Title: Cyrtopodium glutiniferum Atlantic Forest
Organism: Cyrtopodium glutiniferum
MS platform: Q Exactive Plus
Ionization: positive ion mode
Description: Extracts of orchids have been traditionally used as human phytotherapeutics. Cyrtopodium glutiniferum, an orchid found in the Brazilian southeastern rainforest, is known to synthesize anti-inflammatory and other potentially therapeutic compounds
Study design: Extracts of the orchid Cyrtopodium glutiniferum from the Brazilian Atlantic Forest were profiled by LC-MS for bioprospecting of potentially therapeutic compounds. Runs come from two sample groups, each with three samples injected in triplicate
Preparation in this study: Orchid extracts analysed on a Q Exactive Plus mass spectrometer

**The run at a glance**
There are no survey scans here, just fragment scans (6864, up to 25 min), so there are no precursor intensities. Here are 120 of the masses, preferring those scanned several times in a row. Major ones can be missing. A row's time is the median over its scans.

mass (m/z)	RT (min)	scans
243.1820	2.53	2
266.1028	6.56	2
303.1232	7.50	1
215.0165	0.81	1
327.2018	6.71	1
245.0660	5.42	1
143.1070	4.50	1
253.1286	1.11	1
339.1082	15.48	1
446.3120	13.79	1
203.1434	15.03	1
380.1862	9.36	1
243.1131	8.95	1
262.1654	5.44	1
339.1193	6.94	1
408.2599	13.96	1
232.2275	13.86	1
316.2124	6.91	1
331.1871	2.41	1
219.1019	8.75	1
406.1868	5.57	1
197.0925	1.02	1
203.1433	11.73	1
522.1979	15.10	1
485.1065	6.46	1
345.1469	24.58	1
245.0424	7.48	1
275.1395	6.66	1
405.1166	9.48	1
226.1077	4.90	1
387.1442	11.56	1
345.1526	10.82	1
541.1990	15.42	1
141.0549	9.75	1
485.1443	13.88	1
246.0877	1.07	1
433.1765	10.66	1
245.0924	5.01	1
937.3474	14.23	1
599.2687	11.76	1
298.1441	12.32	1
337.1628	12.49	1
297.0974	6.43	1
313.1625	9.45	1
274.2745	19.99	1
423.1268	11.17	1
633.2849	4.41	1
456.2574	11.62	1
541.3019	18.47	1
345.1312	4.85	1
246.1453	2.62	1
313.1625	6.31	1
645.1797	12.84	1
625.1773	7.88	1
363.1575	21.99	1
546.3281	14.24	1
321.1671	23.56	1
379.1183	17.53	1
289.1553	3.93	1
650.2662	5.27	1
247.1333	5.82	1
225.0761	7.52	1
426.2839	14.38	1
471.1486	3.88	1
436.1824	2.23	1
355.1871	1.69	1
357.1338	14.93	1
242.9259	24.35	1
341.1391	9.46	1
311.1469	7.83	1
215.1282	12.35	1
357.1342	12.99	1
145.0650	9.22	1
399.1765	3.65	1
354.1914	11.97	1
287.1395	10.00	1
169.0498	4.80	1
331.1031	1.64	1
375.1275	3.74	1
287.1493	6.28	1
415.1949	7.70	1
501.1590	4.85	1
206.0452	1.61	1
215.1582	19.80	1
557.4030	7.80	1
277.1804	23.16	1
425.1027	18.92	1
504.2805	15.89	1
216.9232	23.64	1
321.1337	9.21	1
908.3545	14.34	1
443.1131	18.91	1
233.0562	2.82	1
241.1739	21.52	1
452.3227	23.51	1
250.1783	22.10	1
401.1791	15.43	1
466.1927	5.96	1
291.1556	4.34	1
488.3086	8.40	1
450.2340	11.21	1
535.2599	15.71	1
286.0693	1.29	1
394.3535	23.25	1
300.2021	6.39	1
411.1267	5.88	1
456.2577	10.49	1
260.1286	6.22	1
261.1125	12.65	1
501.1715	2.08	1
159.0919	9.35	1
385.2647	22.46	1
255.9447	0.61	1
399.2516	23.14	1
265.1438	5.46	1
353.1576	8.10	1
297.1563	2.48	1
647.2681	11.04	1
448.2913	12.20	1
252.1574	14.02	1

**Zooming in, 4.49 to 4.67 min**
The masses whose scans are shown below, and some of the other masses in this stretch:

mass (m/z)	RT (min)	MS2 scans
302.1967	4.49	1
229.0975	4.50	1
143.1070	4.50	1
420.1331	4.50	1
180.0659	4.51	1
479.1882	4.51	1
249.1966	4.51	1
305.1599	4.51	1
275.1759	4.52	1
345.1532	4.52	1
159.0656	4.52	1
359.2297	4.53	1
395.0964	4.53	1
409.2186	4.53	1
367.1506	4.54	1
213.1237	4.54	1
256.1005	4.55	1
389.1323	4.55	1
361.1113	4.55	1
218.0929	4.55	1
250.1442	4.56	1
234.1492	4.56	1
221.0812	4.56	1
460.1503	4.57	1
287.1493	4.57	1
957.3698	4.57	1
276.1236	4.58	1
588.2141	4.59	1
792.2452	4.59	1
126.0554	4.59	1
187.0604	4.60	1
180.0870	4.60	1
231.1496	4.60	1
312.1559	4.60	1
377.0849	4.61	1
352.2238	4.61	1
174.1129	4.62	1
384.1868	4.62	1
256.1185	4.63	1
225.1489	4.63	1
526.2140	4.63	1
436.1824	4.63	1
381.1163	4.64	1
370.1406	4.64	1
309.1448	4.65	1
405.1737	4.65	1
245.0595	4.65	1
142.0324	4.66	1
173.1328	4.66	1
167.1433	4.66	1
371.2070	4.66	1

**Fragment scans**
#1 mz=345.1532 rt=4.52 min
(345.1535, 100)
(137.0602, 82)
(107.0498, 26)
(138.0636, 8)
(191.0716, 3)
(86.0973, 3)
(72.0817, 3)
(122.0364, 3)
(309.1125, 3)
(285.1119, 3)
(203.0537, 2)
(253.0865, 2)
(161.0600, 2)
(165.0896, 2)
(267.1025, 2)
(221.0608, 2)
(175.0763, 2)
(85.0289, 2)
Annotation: Likely formula C14H26O8 ([M+Na]+, ion C14H26NaO8+).
Assigned peaks: m/z 107.0498 C7H7O+; m/z 137.0602 C8H9O2+; m/z 345.1535 C14H26NaO8+ precursor

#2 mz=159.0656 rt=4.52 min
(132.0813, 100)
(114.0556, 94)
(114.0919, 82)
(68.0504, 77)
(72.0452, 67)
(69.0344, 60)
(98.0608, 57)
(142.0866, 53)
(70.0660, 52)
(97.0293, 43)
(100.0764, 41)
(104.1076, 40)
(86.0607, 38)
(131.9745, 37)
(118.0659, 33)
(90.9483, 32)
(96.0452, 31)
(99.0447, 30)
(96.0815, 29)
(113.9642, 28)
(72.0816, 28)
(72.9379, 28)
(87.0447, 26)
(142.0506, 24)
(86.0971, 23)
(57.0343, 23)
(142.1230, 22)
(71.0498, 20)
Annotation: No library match. Formula: undetermined. Precursor loses C2H4O2 to 99.0447. Fragments with one fitting formula: 114.0556 C5H8NO2+, 99.0447 C5H7O2+, 98.0608 C5H8NO+, 97.0293 C5H5O2+, 96.0815 C6H10N+, 96.0452 C5H6NO+, 87.0447 C4H7O2+, 86.0607 C4H8NO+, 71.0498 C4H7O+.

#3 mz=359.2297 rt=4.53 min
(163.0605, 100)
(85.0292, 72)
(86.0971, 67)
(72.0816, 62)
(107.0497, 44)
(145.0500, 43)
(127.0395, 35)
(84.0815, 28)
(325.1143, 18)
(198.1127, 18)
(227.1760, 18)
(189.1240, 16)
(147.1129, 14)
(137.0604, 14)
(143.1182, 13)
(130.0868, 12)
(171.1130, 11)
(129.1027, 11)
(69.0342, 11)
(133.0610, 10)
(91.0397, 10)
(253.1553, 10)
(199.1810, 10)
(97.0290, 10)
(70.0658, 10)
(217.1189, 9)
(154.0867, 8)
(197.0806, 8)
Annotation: Likely formula C16H30N4O5 ([M+H]+, ion C16H31N4O5+). This scan alone may not settle the call.
Assigned peaks: m/z 69.0342 C4H5O+; m/z 70.0658 C4H8N+; m/z 72.0816 C4H10N+; m/z 84.0815 C5H10N+; m/z 85.0292 C4H5O2+; m/z 86.0971 C5H12N+; m/z 91.0397 C3H7O3+; m/z 97.0290 C5H5O2+; m/z 107.0497 C7H7O+; m/z 127.0395 C6H7O3+; m/z 129.1027 C6H13N2O+; m/z 130.0868 C6H12NO2+; m/z 133.0610 C4H9N2O3+; m/z 137.0604 C8H9O2+; m/z 143.1182 C7H15N2O+; m/z 145.0500 C6H9O4+; m/z 147.1129 C6H15N2O2+; m/z 154.0867 C8H12NO2+; m/z 163.0605 C6H11O5+; m/z 171.1130 C8H15N2O2+; m/z 189.1240 C8H17N2O3+; m/z 198.1127 C10H16NO3+; m/z 199.1810 C11H23N2O+; m/z 217.1189 C9H17N2O4+; m/z 227.1760 C12H23N2O2+; m/z 253.1553 C13H21N2O3+

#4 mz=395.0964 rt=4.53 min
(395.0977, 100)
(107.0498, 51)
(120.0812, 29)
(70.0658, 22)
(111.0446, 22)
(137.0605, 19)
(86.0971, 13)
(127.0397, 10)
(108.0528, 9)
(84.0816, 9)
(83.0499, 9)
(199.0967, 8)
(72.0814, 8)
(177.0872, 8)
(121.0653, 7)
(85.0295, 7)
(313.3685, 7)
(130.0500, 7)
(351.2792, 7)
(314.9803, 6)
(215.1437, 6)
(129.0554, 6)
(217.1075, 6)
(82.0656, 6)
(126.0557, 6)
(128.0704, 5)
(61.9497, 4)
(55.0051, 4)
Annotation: Ion formula probably C17H16N4NaO6+. Another ion of the same compound would help confirm this.
Assigned peaks: m/z 70.0658 C4H8N+; m/z 72.0814 C4H10N+; m/z 82.0656 C5H8N+; m/z 83.0499 C5H7O+; m/z 84.0816 C5H10N+; m/z 85.0295 C4H5O2+; m/z 107.0498 C7H7O+; m/z 111.0446 C6H7O2+; m/z 120.0812 C8H10N+; m/z 121.0653 C8H9O+; m/z 126.0557 C6H8NO2+; m/z 127.0397 C6H7O3+; m/z 128.0704 C6H10NO2+; m/z 129.0554 C6H9O3+; m/z 130.0500 C5H8NO3+; m/z 137.0605 C8H9O2+; m/z 395.0977 C17H16N4NaO6+ precursor

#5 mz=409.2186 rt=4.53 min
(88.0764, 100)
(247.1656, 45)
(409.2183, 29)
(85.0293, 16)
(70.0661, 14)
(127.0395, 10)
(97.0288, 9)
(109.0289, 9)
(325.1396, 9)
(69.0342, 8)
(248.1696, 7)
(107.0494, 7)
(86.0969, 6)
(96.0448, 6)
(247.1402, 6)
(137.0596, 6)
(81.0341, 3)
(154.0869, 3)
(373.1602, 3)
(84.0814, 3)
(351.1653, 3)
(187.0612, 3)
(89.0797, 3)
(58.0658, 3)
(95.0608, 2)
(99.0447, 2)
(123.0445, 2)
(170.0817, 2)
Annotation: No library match. Formula: undetermined. Precursor loses C6H10O5 to 247.1656. Fragments with one fitting formula: 127.0395 C6H7O3+, 109.0289 C6H5O2+, 107.0494 C7H7O+, 97.0288 C5H5O2+, 96.0448 C5H6NO+, 88.0764 C4H10NO+, 86.0969 C5H12N+, 85.0293 C4H5O2+, 69.0342 C4H5O+.

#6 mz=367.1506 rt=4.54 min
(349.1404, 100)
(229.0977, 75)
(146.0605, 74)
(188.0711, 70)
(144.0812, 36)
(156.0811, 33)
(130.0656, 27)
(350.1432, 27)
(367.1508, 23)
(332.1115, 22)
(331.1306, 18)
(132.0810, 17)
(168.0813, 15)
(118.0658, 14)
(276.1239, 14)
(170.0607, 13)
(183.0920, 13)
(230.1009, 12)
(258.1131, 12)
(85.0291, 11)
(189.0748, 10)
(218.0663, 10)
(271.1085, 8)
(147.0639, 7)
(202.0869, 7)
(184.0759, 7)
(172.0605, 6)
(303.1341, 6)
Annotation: Tentatively 1-beta-D-Glucopyranosyl-L-tryptophan, NC(Cc1cn(C2OC(CO)C(O)C(O)C2O)c2ccccc12)C(=O)O (C17H22N2O7, [M+H]+). Class: Nucleoside and nucleotide analogues.
Chance of each structure for C17H22N2O7 [M+H]+: 57% 1-beta-D-Glucopyranosyl-L-tryptophan, NC(Cc1cn(C2OC(CO)C(O)C(O)C2O)c2ccccc12)C(=O)O; 9% Tryptophan 2-C-mannoside, NC(Cc1c(C2OC(CO)C(O)C(O)C2O)[nH]c2ccccc12)C(=O)O; 34% something else
Assigned peaks: m/z 85.0291 C4H5O2+; m/z 118.0658 C8H8N+; m/z 130.0656 C9H8N+; m/z 132.0810 C9H10N+; m/z 144.0812 C10H10N+; m/z 146.0605 C9H8NO+; m/z 156.0811 C11H10N+; m/z 168.0813 C12H10N+; m/z 170.0607 C11H8NO+; m/z 172.0605 C7H10NO4+; m/z 183.0920 C12H11N2+; m/z 184.0759 C12H10NO+; m/z 188.0711 C11H10NO2+; m/z 202.0869 C12H12NO2+; m/z 218.0663 C8H12NO6+; m/z 229.0977 C13H13N2O2+; m/z 258.1131 C15H16NO3+; m/z 271.1085 C15H15N2O3+; m/z 276.1239 C15H18NO4+ (loss of C2H5NO3); m/z 331.1306 C17H19N2O5+ (loss of 2 H2O); m/z 349.1404 C17H21N2O6+ (loss of H2O); m/z 367.1508 C17H23N2O7+ precursor

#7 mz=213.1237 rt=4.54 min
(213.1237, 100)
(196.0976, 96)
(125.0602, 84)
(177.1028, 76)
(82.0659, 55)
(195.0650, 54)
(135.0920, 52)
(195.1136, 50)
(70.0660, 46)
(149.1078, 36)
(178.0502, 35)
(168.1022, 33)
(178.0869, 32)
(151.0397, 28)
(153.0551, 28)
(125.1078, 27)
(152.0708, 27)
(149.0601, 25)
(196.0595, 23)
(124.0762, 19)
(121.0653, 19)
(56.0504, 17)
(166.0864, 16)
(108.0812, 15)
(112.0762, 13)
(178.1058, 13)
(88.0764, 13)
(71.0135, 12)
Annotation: Composition C10H17N2O3+; not identified further.
Assigned peaks: m/z 56.0504 C3H6N+; m/z 70.0660 C4H8N+; m/z 71.0135 C3H3O2+; m/z 82.0659 C5H8N+; m/z 88.0764 C4H10NO+; m/z 108.0812 C7H10N+; m/z 112.0762 C6H10NO+; m/z 121.0653 C8H9O+ (loss of C2H8N2O2); m/z 124.0762 C7H10NO+ (loss of C3H7NO2); m/z 125.0602 C7H9O2+ (loss of C3H8N2O); m/z 125.1078 C7H13N2+ (loss of C3H4O3); m/z 135.0920 C8H11N2+ (loss of C2H6O3); m/z 149.0601 C9H9O2+; m/z 149.1078 C9H13N2+ (loss of CH2O2 + H2O); m/z 152.0708 C8H10NO2+ (loss of C2H7NO); m/z 153.0551 C8H9O3+ (loss of C2H8N2); m/z 166.0864 C9H12NO2+ (loss of CH5NO); m/z 168.1022 C9H14NO2+ (loss of CH3NO); m/z 177.1028 C10H13N2O+ (loss of 2 H2O); m/z 178.0869 C10H12NO2+ (loss of H2O + NH3); m/z 195.1136 C10H15N2O2+ (loss of H2O); m/z 196.0976 C10H14NO3+ (loss of NH3); m/z 213.1237 C10H17N2O3+ precursor

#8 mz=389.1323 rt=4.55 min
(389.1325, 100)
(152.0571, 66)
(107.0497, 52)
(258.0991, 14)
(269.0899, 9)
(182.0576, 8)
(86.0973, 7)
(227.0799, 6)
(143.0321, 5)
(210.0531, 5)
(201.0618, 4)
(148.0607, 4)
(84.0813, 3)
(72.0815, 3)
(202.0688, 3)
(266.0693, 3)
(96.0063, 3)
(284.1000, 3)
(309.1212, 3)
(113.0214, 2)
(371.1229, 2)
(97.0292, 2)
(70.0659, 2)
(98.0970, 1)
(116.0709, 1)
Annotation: Appears at about the same time as scan 6, and together they fit one molecule, C17H22N2O7, as [M+H]+ there and [M+Na]+ here. So this ion is probably C17H22N2NaO7+.
Assigned peaks: m/z 72.0815 C4H10N+; m/z 84.0813 C5H10N+; m/z 86.0973 C5H12N+; m/z 96.0063 C2H3NNaO2+; m/z 107.0497 C7H7O+; m/z 143.0321 C4H8NaO4+; m/z 148.0607 C5H10NO4+; m/z 152.0571 C4H10NO5+; m/z 182.0576 C10H9NNaO+; m/z 202.0688 C6H13NNaO5+; m/z 210.0531 C11H9NNaO2+; m/z 227.0799 C11H12N2NaO2+; m/z 258.0991 C11H16NO6+; m/z 269.0899 C12H15NO6+•; m/z 389.1325 C17H22N2NaO7+ precursor

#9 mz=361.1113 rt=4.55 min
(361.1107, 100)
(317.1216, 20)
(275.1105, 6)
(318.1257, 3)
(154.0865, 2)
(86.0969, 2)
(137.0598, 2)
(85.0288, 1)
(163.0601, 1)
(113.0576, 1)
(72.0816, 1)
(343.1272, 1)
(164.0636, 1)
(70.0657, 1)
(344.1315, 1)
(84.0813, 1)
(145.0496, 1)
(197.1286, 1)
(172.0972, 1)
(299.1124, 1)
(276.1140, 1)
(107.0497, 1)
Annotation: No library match. Formula: undetermined. Precursor loses CO2 to 317.1216. Fragments with one fitting formula: 86.0969 C5H12N+, 85.0288 C4H5O2+, 72.0816 C4H10N+.

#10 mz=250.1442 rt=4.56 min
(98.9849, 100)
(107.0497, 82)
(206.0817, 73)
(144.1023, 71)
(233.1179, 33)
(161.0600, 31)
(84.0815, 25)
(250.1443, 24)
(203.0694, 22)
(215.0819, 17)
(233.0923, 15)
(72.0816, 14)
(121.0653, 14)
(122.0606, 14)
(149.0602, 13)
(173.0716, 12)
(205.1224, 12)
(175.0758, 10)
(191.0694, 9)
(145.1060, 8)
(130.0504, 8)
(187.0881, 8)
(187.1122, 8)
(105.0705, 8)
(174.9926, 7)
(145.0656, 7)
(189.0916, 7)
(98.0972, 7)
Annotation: Composition C14H20NO3+; not identified further.
Assigned peaks: m/z 72.0816 C4H10N+; m/z 84.0815 C5H10N+; m/z 98.0972 C6H12N+; m/z 105.0705 C8H9+; m/z 107.0497 C7H7O+; m/z 121.0653 C8H9O+; m/z 122.0606 C7H8NO+; m/z 130.0504 C5H8NO3+; m/z 144.1023 C7H14NO2+; m/z 145.0656 C10H9O+; m/z 149.0602 C9H9O2+; m/z 161.0600 C10H9O2+ (loss of C4H11NO); m/z 175.0758 C11H11O2+ (loss of C3H9NO); m/z 187.1122 C13H15O+ (loss of CH5NO2); m/z 189.0916 C12H13O2+ (loss of C2H7NO); m/z 206.0817 C11H12NO3+ (loss of C3H8); m/z 233.1179 C14H17O3+ (loss of NH3); m/z 250.1443 C14H20NO3+ precursor

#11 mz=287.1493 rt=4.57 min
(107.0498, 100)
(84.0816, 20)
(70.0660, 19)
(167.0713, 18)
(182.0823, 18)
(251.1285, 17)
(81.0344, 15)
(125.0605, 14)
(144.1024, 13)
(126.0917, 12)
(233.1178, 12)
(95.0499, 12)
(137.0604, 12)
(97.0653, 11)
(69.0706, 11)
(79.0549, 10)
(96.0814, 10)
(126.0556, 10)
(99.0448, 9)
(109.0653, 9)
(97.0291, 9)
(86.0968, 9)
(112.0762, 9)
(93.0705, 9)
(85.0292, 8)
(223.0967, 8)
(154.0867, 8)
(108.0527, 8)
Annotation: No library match. Formula: undetermined. Precursor loses 2 H2O to 251.1285, 3 H2O to 233.1178. Fragments with one fitting formula: 167.0713 C9H11O3+, 154.0867 C8H12NO2+, 144.1024 C7H14NO2+, 137.0604 C8H9O2+, 126.0917 C7H12NO+, 126.0556 C6H8NO2+, 125.0605 C7H9O2+, 112.0762 C6H10NO+, 109.0653 C7H9O+, 107.0498 C7H7O+, 99.0448 C5H7O2+, 97.0653 C6H9O+, 97.0291 C5H5O2+, 96.0814 C6H10N+, 95.0499 C6H7O+, 93.0705 C7H9+, 86.0968 C5H12N+, 85.0292 C4H5O2+, 84.0816 C5H10N+, 79.0549 C6H7+, 69.0706 C5H9+.

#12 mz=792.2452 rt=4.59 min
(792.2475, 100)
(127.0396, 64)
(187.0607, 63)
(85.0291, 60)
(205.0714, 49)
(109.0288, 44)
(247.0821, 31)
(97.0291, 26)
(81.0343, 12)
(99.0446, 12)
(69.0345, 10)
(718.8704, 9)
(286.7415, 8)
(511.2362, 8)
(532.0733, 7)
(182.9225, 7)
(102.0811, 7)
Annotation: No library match. Formula: undetermined. Fragments with one fitting formula: 127.0396 C6H7O3+, 109.0288 C6H5O2+, 99.0446 C5H7O2+, 97.0291 C5H5O2+, 85.0291 C4H5O2+, 81.0343 C5H5O+.

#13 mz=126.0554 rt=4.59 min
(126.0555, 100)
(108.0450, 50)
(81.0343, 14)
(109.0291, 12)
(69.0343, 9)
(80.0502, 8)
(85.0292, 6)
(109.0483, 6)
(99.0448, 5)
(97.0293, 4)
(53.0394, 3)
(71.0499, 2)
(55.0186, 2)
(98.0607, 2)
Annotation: Composition C6H8NO2+; not identified further.
Assigned peaks: m/z 53.0394 C4H5+ (loss of C2H3NO2); m/z 69.0343 C4H5O+ (loss of C2H3NO); m/z 71.0499 C4H7O+ (loss of C2HNO); m/z 80.0502 C5H6N+ (loss of CH2O2); m/z 81.0343 C5H5O+ (loss of CH3NO); m/z 85.0292 C4H5O2+ (loss of C2H3N); m/z 97.0293 C5H5O2+ (loss of CH3N); m/z 99.0448 C5H7O2+ (loss of HCN); m/z 108.0450 C6H6NO+ (loss of H2O); m/z 109.0291 C6H5O2+ (loss of NH3); m/z 126.0555 C6H8NO2+ precursor

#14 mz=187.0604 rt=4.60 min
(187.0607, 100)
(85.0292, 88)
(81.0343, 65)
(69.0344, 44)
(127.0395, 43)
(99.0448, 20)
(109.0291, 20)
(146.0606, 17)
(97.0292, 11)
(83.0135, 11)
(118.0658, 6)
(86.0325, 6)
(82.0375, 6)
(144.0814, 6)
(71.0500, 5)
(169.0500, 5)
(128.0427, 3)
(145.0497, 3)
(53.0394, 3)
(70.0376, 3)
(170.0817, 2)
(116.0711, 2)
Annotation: Composition C8H11O5+; not identified further.
Chance of each structure: 15% CC(=O)OC1C2OCC(O2)C(O)C1O as [M+H-H2O]+; 12% CC(=O)OC1C(O)C2COC(O2)C1O as [M+H-H2O]+; 3% CC(=O)OC1C2OCC(O2)C2OC21 as [M+H]+; 70% something else
Assigned peaks: m/z 69.0344 C4H5O+; m/z 71.0500 C4H7O+; m/z 81.0343 C5H5O+; m/z 83.0135 C4H3O2+; m/z 85.0292 C4H5O2+; m/z 97.0292 C5H5O2+ (loss of C3H6O3); m/z 99.0448 C5H7O2+ (loss of C3H4O3); m/z 109.0291 C6H5O2+ (loss of C2H6O3); m/z 127.0395 C6H7O3+ (loss of C2H4O2); m/z 169.0500 C8H9O4+ (loss of H2O); m/z 187.0607 C8H11O5+ precursor

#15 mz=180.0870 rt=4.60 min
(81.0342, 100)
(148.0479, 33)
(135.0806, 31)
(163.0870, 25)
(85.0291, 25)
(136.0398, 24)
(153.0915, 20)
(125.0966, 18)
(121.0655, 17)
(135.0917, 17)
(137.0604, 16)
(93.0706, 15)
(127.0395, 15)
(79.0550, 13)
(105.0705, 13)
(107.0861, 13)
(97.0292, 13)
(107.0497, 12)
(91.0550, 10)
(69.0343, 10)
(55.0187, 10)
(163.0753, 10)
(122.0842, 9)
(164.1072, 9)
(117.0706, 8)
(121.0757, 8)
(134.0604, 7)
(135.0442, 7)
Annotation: Ion formula probably C6H14NO5+.

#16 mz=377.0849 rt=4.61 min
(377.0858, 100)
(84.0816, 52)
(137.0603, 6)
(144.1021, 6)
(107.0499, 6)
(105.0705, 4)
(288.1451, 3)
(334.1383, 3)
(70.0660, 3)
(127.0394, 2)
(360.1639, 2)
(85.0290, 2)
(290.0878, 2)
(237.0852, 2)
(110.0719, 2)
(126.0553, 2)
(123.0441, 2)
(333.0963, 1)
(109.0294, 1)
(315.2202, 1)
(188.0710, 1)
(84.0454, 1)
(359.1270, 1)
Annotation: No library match. Formula: undetermined. Fragments with one fitting formula: 137.0603 C8H9O2+, 107.0499 C7H7O+, 105.0705 C8H9+, 84.0816 C5H10N+.

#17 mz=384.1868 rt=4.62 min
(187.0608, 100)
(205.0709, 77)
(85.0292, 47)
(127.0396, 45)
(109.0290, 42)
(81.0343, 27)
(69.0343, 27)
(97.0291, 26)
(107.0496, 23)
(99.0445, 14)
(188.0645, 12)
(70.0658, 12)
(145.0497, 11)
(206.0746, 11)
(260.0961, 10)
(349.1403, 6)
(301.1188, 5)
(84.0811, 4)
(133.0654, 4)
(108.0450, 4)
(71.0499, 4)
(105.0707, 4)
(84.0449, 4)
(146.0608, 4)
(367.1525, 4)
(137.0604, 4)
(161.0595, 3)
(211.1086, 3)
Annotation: Likely formula C15H26O10 ([M+NH4]+, ion C15H30NO10+).
Assigned peaks: m/z 69.0343 C4H5O+; m/z 81.0343 C5H5O+; m/z 85.0292 C4H5O2+; m/z 97.0291 C5H5O2+; m/z 99.0445 C5H7O2+; m/z 107.0496 C7H7O+; m/z 109.0290 C6H5O2+; m/z 127.0396 C6H7O3+; m/z 133.0654 C9H9O+; m/z 145.0497 C6H9O4+; m/z 187.0608 C8H11O5+; m/z 205.0709 C8H13O6+

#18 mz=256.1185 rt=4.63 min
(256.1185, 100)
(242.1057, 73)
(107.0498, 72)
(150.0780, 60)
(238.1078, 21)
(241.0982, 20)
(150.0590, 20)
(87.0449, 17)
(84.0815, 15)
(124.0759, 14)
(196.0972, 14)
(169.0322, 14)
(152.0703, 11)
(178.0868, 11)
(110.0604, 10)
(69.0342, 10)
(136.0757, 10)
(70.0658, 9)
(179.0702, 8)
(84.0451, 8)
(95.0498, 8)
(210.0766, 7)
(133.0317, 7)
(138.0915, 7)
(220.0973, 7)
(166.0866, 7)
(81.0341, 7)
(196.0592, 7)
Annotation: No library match. Formula: undetermined. Precursor loses H2O to 238.1078, C2H4O2 to 196.0972, C5H8O4 to 124.0759, C6H10O4 to 110.0604. Fragments with one fitting formula: 150.0780 C6H8N5+, 124.0759 C7H10NO+, 110.0604 C6H8NO+, 107.0498 C7H7O+, 95.0498 C6H7O+, 87.0449 C4H7O2+, 84.0815 C5H10N+, 84.0451 C4H6NO+, 81.0341 C5H5O+, 70.0658 C4H8N+, 69.0342 C4H5O+.

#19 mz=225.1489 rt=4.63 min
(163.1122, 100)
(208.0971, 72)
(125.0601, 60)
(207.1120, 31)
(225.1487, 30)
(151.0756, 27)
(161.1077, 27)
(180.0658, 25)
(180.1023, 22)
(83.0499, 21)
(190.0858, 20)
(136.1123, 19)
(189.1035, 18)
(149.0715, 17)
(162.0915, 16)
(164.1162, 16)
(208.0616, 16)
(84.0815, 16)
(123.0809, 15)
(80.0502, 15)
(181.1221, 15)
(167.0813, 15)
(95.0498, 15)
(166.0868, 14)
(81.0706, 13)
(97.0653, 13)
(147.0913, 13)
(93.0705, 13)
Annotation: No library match. Formula: undetermined. Fragments with one fitting formula: 163.1122 C11H15O+, 125.0601 C7H9O2+, 123.0809 C8H11O+, 97.0653 C6H9O+, 95.0498 C6H7O+, 93.0705 C7H9+, 83.0499 C5H7O+, 81.0706 C6H9+.

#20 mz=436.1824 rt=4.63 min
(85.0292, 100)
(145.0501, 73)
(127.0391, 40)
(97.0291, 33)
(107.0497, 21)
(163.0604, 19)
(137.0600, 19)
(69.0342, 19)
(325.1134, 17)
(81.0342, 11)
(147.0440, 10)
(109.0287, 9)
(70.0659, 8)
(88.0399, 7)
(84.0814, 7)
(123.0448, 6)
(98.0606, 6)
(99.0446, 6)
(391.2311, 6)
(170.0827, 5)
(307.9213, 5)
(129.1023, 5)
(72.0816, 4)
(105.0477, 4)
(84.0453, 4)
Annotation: Likely formula C18H26O11 ([M+NH4]+, ion C18H30NO11+). Class: Phenol ethers.
Chance of each structure for C18H26O11 [M+NH4]+: 23% OCC1OC(OC2C(Oc3ccccc3)OC(CO)C(O)C2O)C(O)C(O)C1O; 18% OCC1OC(OC2C(CO)OC(Oc3ccccc3)C(O)C2O)C(O)C(O)C1O; 59% something else
Assigned peaks: m/z 69.0342 C4H5O+; m/z 81.0342 C5H5O+; m/z 85.0292 C4H5O2+; m/z 97.0291 C5H5O2+; m/z 99.0446 C5H7O2+; m/z 107.0497 C7H7O+; m/z 109.0287 C6H5O2+; m/z 123.0448 C7H7O2+; m/z 127.0391 C6H7O3+; m/z 137.0600 C8H9O2+; m/z 145.0501 C6H9O4+; m/z 147.0440 C9H7O2+; m/z 163.0604 C6H11O5+; m/z 170.0827 C8H12NO3+

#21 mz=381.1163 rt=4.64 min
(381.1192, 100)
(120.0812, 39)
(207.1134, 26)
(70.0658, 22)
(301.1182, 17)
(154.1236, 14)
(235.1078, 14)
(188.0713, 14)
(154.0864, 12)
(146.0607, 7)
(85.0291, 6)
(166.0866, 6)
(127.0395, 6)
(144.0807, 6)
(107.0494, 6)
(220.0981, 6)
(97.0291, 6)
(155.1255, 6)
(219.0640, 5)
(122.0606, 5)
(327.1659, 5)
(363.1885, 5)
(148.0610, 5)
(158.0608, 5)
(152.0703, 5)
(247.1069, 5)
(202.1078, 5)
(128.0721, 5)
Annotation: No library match. Formula: undetermined. Precursor loses C6H10O5 to 219.0640. Fragments with one fitting formula: 154.1236 C9H16NO+, 148.0610 C5H10NO4+, 127.0395 C6H7O3+, 122.0606 C7H8NO+, 120.0812 C8H10N+, 107.0494 C7H7O+, 97.0291 C5H5O2+, 85.0291 C4H5O2+, 70.0658 C4H8N+.

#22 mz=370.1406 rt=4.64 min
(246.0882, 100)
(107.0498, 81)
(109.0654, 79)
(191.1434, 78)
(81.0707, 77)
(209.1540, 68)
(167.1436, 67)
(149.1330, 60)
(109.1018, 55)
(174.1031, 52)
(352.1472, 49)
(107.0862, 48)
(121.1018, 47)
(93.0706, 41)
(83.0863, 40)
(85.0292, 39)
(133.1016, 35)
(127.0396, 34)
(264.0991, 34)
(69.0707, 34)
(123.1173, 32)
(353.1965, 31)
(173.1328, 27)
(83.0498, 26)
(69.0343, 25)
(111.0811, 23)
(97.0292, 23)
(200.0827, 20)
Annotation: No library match. Tentative formulas, best first: C19H20N3O5+, score 0.64. If right, neutral C19H19N3O5, [M+H]+. If C19H20N3O5+: assigned product ions: 264.0991 C12H14N3O4+, 246.0882 C12H12N3O3+, 200.0827 C11H10N3O+, 174.1031 C10H12N3+, 173.1328 C13H17+, 133.1016 C10H13+, 127.0396 C6H7O3+, 123.1173 C9H15+, 121.1018 C9H13+, 111.0811 C7H11O+, 109.1018 C8H13+, 109.0654 C7H9O+, 107.0862 C8H11+, 107.0498 C7H7O+, 97.0292 C5H5O2+, 93.0706 C7H9+, 85.0292 C4H5O2+, 83.0863 C6H11+, 83.0498 C5H7O+, 81.0707 C6H9+, 69.0707 C5H9+, 69.0343 C4H5O+.

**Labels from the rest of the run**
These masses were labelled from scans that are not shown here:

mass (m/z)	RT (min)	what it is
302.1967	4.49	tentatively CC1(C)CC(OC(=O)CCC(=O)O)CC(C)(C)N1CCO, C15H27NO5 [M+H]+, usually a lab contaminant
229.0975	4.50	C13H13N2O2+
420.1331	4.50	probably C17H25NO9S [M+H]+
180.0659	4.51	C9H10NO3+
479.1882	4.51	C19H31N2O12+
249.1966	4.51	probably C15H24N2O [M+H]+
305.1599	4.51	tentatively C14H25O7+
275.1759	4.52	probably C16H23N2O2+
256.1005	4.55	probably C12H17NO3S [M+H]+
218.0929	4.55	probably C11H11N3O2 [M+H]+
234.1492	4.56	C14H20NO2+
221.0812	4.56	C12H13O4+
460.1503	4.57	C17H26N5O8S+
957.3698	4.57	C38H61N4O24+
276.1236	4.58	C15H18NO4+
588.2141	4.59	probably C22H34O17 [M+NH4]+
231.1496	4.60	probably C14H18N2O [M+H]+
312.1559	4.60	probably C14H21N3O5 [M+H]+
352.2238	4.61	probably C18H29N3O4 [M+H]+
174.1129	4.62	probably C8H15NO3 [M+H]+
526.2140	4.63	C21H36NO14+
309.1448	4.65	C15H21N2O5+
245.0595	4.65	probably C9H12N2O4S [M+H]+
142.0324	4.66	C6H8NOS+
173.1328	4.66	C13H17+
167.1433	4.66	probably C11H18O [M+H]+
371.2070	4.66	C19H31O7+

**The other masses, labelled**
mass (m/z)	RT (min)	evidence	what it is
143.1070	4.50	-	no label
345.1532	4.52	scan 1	probably C14H26O8 [M+Na]+
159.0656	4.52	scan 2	no label
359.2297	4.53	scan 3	probably C16H30N4O5 [M+H]+
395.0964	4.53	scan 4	tentatively C17H16N4NaO6+
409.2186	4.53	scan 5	no label
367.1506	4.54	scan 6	tentatively 1-beta-D-Glucopyranosyl-L-tryptophan, C17H22N2O7 [M+H]+
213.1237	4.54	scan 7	C10H17N2O3+
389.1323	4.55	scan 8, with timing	probably [M+Na]+ of the molecule that gives 367.1506 (tentatively 1-beta-D-Glucopyranosyl-L-tryptophan)
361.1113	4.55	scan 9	no label
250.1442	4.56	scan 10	C14H20NO3+
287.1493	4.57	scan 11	no label
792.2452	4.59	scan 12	no label
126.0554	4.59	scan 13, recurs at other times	C6H8NO2+ (perhaps background, or a peak's tail)
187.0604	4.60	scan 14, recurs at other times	C8H11O5+ (perhaps background, or a peak's tail)
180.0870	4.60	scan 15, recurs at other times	tentatively C6H14NO5+ (perhaps background, or a peak's tail)
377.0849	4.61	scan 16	no label
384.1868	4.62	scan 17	probably C15H26O10 [M+NH4]+
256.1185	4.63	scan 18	no label
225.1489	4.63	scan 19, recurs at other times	no label (perhaps background, or a peak's tail)
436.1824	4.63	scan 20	probably C18H26O11 [M+NH4]+
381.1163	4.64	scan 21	no label
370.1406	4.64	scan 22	no label
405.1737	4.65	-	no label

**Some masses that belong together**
- At 4.54 min, 2 masses probably come from one molecule, tentatively 1-beta-D-Glucopyranosyl-L-tryptophan (C17H22N2O7): 367.1506 [M+H]+ and 389.1323 [M+Na]+.